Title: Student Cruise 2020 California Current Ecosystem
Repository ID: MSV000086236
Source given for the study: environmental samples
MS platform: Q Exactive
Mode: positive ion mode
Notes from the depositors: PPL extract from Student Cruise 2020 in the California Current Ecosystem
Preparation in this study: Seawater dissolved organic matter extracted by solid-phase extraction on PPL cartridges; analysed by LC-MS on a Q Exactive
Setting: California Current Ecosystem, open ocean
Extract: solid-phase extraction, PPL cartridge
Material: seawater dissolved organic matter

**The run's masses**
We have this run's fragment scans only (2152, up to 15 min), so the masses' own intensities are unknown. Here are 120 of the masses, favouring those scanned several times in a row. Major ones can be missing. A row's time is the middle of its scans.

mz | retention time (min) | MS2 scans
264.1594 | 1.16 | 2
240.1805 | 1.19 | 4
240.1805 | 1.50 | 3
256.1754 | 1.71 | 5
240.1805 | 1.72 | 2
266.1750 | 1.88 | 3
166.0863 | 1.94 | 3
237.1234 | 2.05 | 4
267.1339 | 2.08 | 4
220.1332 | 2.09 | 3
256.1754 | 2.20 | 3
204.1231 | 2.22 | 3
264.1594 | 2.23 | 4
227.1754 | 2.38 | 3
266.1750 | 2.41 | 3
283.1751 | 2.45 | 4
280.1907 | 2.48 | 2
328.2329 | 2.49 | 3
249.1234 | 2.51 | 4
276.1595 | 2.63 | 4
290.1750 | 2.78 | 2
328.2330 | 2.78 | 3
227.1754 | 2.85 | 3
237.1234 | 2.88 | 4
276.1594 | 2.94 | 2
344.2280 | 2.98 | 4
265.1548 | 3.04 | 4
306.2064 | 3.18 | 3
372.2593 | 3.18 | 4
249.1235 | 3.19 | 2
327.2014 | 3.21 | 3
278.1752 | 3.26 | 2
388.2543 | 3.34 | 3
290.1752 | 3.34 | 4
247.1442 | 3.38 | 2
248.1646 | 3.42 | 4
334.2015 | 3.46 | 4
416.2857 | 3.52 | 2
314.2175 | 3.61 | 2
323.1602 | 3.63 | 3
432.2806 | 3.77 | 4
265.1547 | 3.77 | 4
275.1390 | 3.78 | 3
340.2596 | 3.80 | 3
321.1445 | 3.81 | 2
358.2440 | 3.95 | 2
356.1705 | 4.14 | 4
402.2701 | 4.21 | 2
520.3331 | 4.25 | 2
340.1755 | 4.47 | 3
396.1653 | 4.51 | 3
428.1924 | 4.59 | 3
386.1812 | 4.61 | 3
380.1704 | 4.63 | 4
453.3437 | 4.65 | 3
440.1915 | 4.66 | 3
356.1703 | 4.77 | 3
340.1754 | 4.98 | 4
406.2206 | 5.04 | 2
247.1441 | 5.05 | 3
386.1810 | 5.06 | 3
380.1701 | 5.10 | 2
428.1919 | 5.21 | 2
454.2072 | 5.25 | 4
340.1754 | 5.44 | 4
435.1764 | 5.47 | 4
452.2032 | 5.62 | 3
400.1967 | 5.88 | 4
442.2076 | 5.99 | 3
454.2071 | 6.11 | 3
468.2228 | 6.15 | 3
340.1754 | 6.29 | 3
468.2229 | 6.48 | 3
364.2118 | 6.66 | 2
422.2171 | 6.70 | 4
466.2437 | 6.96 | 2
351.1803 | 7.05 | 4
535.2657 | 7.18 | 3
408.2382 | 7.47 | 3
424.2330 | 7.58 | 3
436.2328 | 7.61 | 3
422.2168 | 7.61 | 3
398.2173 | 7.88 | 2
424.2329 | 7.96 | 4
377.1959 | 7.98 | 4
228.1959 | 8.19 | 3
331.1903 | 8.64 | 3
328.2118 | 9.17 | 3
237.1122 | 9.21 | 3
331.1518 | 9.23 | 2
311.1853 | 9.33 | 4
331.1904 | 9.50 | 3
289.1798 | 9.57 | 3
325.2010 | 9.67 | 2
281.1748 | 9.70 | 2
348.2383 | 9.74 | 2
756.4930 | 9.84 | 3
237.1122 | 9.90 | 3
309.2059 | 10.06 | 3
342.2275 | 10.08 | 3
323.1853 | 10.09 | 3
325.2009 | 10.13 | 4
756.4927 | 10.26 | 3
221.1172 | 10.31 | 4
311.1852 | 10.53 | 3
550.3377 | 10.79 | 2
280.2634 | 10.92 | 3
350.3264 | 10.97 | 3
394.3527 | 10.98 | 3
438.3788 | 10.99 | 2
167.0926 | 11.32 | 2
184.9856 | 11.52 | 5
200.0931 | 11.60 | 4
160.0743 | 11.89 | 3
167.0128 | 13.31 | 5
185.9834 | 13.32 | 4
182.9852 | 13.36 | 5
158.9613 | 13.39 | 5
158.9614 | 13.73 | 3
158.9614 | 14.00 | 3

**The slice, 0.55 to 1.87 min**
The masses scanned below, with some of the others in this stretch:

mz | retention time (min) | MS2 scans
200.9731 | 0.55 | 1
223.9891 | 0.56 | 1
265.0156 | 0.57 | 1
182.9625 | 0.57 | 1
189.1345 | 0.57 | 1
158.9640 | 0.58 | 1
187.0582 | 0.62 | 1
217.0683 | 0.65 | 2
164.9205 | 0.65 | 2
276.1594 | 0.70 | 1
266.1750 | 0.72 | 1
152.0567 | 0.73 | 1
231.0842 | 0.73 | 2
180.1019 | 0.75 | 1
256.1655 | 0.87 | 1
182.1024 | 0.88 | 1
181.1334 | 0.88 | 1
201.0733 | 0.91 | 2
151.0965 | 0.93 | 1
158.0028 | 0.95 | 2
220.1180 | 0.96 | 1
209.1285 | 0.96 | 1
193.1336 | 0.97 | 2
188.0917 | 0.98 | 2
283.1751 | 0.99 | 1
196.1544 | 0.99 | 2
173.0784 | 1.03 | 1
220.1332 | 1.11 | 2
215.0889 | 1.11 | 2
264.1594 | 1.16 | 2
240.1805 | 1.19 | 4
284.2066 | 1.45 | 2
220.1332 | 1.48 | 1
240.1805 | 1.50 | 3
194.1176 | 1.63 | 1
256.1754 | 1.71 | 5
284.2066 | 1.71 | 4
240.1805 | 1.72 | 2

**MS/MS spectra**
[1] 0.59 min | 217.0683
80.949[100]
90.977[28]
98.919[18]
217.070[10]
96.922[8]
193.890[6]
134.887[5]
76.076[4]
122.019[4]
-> Reads as inorganic or metal-containing ion.

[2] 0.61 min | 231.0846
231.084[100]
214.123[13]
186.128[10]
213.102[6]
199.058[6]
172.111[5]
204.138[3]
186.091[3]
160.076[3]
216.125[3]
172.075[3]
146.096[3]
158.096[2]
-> Tentative composition C8H16NaO6+. This scan alone may not settle the call.

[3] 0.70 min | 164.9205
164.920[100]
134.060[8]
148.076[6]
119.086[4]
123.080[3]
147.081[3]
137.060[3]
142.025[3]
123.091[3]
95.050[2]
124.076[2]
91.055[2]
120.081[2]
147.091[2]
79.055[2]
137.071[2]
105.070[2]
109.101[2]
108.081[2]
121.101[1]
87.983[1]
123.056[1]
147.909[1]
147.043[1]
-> No formula scored well. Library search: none.

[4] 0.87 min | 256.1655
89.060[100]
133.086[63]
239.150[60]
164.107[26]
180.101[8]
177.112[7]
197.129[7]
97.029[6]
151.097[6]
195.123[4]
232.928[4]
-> Tentative composition C12H22N3O3+. The call may need more than this one scan.
Assigned peaks:
m/z 97.029 C5H5O2+
m/z 164.107 C10H14NO+ (C2H8N2O2 lost)
m/z 197.129 C10H17N2O2+ (C2H5NO lost)

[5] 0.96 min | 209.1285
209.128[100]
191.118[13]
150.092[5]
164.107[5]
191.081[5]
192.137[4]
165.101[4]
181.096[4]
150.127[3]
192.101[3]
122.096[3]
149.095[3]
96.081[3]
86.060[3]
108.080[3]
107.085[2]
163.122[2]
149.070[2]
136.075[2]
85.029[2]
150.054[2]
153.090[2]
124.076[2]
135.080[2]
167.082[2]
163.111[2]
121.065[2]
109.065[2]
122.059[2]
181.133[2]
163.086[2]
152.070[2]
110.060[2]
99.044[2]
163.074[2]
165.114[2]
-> Losses from the precursor: H2O to 191.118, CO to 181.133, C3H6 to 167.082, CH3NO to 164.107. Tentative formulas, best first: C11H17N2O2+ 0.79. Top candidate: [M+H]+ of C11H16N2O2. If C11H17N2O2+: assigned ions: 191.118 C11H15N2O+, 167.082 C8H11N2O2+, 164.107 C10H14NO+, 150.092 C9H12NO+, 124.076 C7H10NO+, 122.096 C8H12N+, 121.065 C8H9O+, 110.060 C6H8NO+, 109.065 C7H9O+, 108.080 C7H10N+, 107.085 C8H11+, 99.044 C5H7O2+, 96.081 C6H10N+, 86.060 C4H8NO+, 85.029 C4H5O2+. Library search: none.

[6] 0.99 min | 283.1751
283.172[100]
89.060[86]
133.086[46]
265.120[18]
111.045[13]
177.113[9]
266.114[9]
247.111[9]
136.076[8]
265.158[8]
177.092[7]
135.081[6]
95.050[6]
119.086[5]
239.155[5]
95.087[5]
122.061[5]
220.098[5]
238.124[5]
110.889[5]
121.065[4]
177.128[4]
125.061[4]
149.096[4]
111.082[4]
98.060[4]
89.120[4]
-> Tentative formulas, best first: C12H27O7+ 0.58. Top candidate: [M+H]+ of C12H26O7. If C12H27O7+: assigned ions: 177.113 C8H17O4+, 135.081 C9H11O+, 133.086 C6H13O3+, 125.061 C7H9O2+, 121.065 C8H9O+, 119.086 C9H11+, 111.082 C7H11O+, 111.045 C6H7O2+, 95.087 C7H11+, 95.050 C6H7O+, 89.060 C4H9O2+. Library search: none.

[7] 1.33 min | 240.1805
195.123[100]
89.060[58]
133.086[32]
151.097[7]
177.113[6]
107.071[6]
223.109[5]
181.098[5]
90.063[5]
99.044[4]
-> Likely 3,6,9,12-Tetraoxatetradecan-1-ol, CCOCCOCCOCCOCCO (C10H22O5, [M+NH4]+). Class: Organooxygen compounds.
Assigned peaks:
m/z 89.060 C4H9O2+
m/z 99.044 C5H7O2+
m/z 107.071 C4H11O3+ (*OCCOCCO)
m/z 151.097 C6H15O4+ (*OCCOCCOCCO)
m/z 177.113 C8H17O4+
m/z 195.123 C8H19O5+ (C2H7N lost)
Candidates for C10H22O5 [M+NH4]+, with the chance of each:
3,6,9,12-Tetraoxatetradecan-1-ol, CCOCCOCCOCCOCCO 0.71
something else 0.29

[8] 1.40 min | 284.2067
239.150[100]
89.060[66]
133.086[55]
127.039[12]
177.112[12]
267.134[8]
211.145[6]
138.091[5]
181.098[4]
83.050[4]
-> [M+NH4]+ of C12H26O6; best candidate, uncertain: 3,6,9,12,15-Pentaoxaheptadecan-1-ol, CCOCCOCCOCCOCCOCCO. Class: Organooxygen compounds.
Assigned peaks:
m/z 83.050 C5H7O+
m/z 89.060 C4H9O2+
m/z 127.039 C6H7O3+
m/z 133.086 C6H13O3+
m/z 239.150 C10H23O6+ (C2H7N lost)
Candidates for C12H26O6 [M+NH4]+, with the chance of each:
3,6,9,12,15-Pentaoxaheptadecan-1-ol, CCOCCOCCOCCOCCOCCO 0.52
something else 0.48

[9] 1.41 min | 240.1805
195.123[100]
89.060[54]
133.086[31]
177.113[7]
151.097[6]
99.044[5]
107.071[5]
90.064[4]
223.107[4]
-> Likely 3,6,9,12-Tetraoxatetradecan-1-ol, CCOCCOCCOCCOCCO (C10H22O5, [M+NH4]+). Class: Organooxygen compounds.
Assigned peaks:
m/z 89.060 C4H9O2+
m/z 99.044 C5H7O2+
m/z 107.071 C4H11O3+ (*OCCOCCO)
m/z 151.097 C6H15O4+ (*OCCOCCOCCO)
m/z 177.113 C8H17O4+
m/z 195.123 C8H19O5+ (C2H7N lost)
Candidates for C10H22O5 [M+NH4]+, with the chance of each:
3,6,9,12-Tetraoxatetradecan-1-ol, CCOCCOCCOCCOCCO 0.72
something else 0.28

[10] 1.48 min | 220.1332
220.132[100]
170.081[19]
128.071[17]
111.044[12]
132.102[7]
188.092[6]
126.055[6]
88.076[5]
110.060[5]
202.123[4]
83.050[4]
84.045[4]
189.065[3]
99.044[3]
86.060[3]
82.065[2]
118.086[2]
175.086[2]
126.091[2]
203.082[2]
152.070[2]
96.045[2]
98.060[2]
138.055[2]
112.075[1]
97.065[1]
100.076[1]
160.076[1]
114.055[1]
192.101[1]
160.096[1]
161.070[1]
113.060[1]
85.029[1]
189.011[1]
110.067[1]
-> Losses from the precursor: H2O to 202.123. Small ions: 132.102 C6H14NO2+, 128.071 C6H10NO2+, 126.055 C6H8NO2+, 114.055 C5H8NO2+, 111.044 C6H7O2+, 110.060 C6H8NO+, 100.076 C5H10NO+, 99.044 C5H7O2+, 98.060 C5H8NO+, 97.065 C6H9O+, 96.045 C5H6NO+, 88.076 C4H10NO+, 86.060 C4H8NO+, 85.029 C4H5O2+, 84.045 C4H6NO+, 83.050 C5H7O+, 82.065 C5H8N+. Commonly read as 84.045 (glutamate or glutamine fragment), though other structures fit. No formula scored well. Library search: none.

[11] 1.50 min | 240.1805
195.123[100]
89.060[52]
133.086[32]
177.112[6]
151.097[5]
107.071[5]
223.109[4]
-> Likely 3,6,9,12-Tetraoxatetradecan-1-ol, CCOCCOCCOCCOCCO (C10H22O5, [M+NH4]+). Class: Organooxygen compounds.
Assigned peaks:
m/z 89.060 C4H9O2+
m/z 107.071 C4H11O3+ (*OCCOCCO)
m/z 151.097 C6H15O4+ (*OCCOCCOCCO)
m/z 177.112 C8H17O4+
m/z 195.123 C8H19O5+ (C2H7N lost)
Candidates for C10H22O5 [M+NH4]+, with the chance of each:
3,6,9,12-Tetraoxatetradecan-1-ol, CCOCCOCCOCCOCCO 0.72
something else 0.28

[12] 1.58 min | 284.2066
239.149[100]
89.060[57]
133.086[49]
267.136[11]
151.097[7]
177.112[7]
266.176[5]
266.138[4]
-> [M+NH4]+ of C12H26O6; best candidate, uncertain: 3,6,9,12,15-Pentaoxaheptadecan-1-ol, CCOCCOCCOCCOCCOCCO.
Assigned peaks:
m/z 89.060 C4H9O2+
m/z 133.086 C6H13O3+
m/z 151.097 C6H15O4+
m/z 239.149 C10H23O6+ (C2H7N lost)
Candidates for C12H26O6 [M+NH4]+, with the chance of each:
3,6,9,12,15-Pentaoxaheptadecan-1-ol, CCOCCOCCOCCOCCOCCO 0.53
something else 0.47

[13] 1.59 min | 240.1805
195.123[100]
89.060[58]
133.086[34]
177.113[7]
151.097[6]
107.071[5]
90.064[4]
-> Likely 3,6,9,12-Tetraoxatetradecan-1-ol, CCOCCOCCOCCOCCO (C10H22O5, [M+NH4]+).
Assigned peaks:
m/z 89.060 C4H9O2+
m/z 107.071 C4H11O3+ (*OCCOCCO)
m/z 151.097 C6H15O4+ (*OCCOCCOCCO)
m/z 177.113 C8H17O4+
m/z 195.123 C8H19O5+ (C2H7N lost)
Candidates for C10H22O5 [M+NH4]+, with the chance of each:
3,6,9,12-Tetraoxatetradecan-1-ol, CCOCCOCCOCCOCCO 0.73
something else 0.27

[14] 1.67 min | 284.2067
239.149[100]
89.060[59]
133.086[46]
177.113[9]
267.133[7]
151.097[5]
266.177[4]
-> [M+NH4]+ of C12H26O6; best candidate, uncertain: 3,6,9,12,15-Pentaoxaheptadecan-1-ol, CCOCCOCCOCCOCCOCCO. Class: Organooxygen compounds.
Assigned peaks:
m/z 89.060 C4H9O2+
m/z 133.086 C6H13O3+
m/z 151.097 C6H15O4+
m/z 239.149 C10H23O6+ (C2H7N lost)
Candidates for C12H26O6 [M+NH4]+, with the chance of each:
3,6,9,12,15-Pentaoxaheptadecan-1-ol, CCOCCOCCOCCOCCOCCO 0.53
something else 0.47

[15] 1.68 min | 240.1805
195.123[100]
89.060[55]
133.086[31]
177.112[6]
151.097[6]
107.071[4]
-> Likely 3,6,9,12-Tetraoxatetradecan-1-ol, CCOCCOCCOCCOCCO (C10H22O5, [M+NH4]+). Class: Organooxygen compounds.
Assigned peaks:
m/z 89.060 C4H9O2+
m/z 107.071 C4H11O3+ (*OCCOCCO)
m/z 151.097 C6H15O4+ (*OCCOCCOCCO)
m/z 177.112 C8H17O4+
m/z 195.123 C8H19O5+ (C2H7N lost)
Candidates for C10H22O5 [M+NH4]+, with the chance of each:
3,6,9,12-Tetraoxatetradecan-1-ol, CCOCCOCCOCCOCCO 0.73
something else 0.27

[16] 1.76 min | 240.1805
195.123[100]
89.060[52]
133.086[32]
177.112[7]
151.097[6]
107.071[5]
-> Likely 3,6,9,12-Tetraoxatetradecan-1-ol, CCOCCOCCOCCOCCO (C10H22O5, [M+NH4]+). Class: Organooxygen compounds.
Assigned peaks:
m/z 89.060 C4H9O2+
m/z 107.071 C4H11O3+ (*OCCOCCO)
m/z 151.097 C6H15O4+ (*OCCOCCOCCO)
m/z 177.112 C8H17O4+
m/z 195.123 C8H19O5+ (C2H7N lost)
Candidates for C10H22O5 [M+NH4]+, with the chance of each:
3,6,9,12-Tetraoxatetradecan-1-ol, CCOCCOCCOCCOCCO 0.73
something else 0.27

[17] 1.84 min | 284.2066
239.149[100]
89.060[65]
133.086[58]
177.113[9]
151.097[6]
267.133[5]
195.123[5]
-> [M+NH4]+ of C12H26O6; best candidate, uncertain: 3,6,9,12,15-Pentaoxaheptadecan-1-ol, CCOCCOCCOCCOCCOCCO. Class: Organooxygen compounds.
Assigned peaks:
m/z 89.060 C4H9O2+
m/z 133.086 C6H13O3+
m/z 151.097 C6H15O4+
m/z 195.123 C8H19O5+ (C4H11NO lost)
m/z 239.149 C10H23O6+ (C2H7N lost)
Candidates for C12H26O6 [M+NH4]+, with the chance of each:
3,6,9,12,15-Pentaoxaheptadecan-1-ol, CCOCCOCCOCCOCCOCCO 0.54
something else 0.46

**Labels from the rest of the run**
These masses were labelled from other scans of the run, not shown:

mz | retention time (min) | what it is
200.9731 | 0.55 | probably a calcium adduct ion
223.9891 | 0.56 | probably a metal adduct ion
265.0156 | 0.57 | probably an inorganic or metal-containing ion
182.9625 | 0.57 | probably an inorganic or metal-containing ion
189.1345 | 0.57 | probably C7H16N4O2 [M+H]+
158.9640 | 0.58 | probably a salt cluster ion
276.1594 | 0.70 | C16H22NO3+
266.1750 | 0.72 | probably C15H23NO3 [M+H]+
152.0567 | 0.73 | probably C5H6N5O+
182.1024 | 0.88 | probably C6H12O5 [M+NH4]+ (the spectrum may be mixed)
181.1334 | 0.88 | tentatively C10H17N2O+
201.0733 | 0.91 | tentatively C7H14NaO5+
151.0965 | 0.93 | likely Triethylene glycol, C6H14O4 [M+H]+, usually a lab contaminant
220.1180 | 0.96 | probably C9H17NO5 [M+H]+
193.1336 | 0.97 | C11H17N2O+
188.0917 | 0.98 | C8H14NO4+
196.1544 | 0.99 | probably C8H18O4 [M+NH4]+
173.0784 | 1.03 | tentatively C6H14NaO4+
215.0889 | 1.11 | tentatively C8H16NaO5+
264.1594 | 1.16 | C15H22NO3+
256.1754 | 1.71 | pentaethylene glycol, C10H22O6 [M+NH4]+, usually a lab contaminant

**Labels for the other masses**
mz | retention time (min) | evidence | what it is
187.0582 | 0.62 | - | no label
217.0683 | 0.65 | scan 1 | probably an inorganic or metal-containing ion
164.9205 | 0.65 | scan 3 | no label
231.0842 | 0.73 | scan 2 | tentatively C8H16NaO6+
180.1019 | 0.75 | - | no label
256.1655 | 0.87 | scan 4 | tentatively C12H22N3O3+
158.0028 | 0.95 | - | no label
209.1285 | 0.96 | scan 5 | no label
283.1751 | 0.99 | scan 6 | no label
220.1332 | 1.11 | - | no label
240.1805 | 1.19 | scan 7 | likely 3,6,9,12-Tetraoxatetradecan-1-ol, C10H22O5 [M+NH4]+, usually a lab contaminant
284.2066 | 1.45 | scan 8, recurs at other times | tentatively 3,6,9,12,15-Pentaoxaheptadecan-1-ol, C12H26O6 [M+NH4]+, usually a lab contaminant (perhaps background, or a peak's tail)
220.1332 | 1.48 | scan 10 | no label
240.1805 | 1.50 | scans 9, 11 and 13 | likely 3,6,9,12-Tetraoxatetradecan-1-ol, C10H22O5 [M+NH4]+, usually a lab contaminant
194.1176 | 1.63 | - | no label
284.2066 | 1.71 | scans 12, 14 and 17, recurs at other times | tentatively 3,6,9,12,15-Pentaoxaheptadecan-1-ol, C12H26O6 [M+NH4]+, usually a lab contaminant (perhaps background, or a peak's tail)
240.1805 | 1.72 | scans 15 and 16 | likely 3,6,9,12-Tetraoxatetradecan-1-ol, C10H22O5 [M+NH4]+, usually a lab contaminant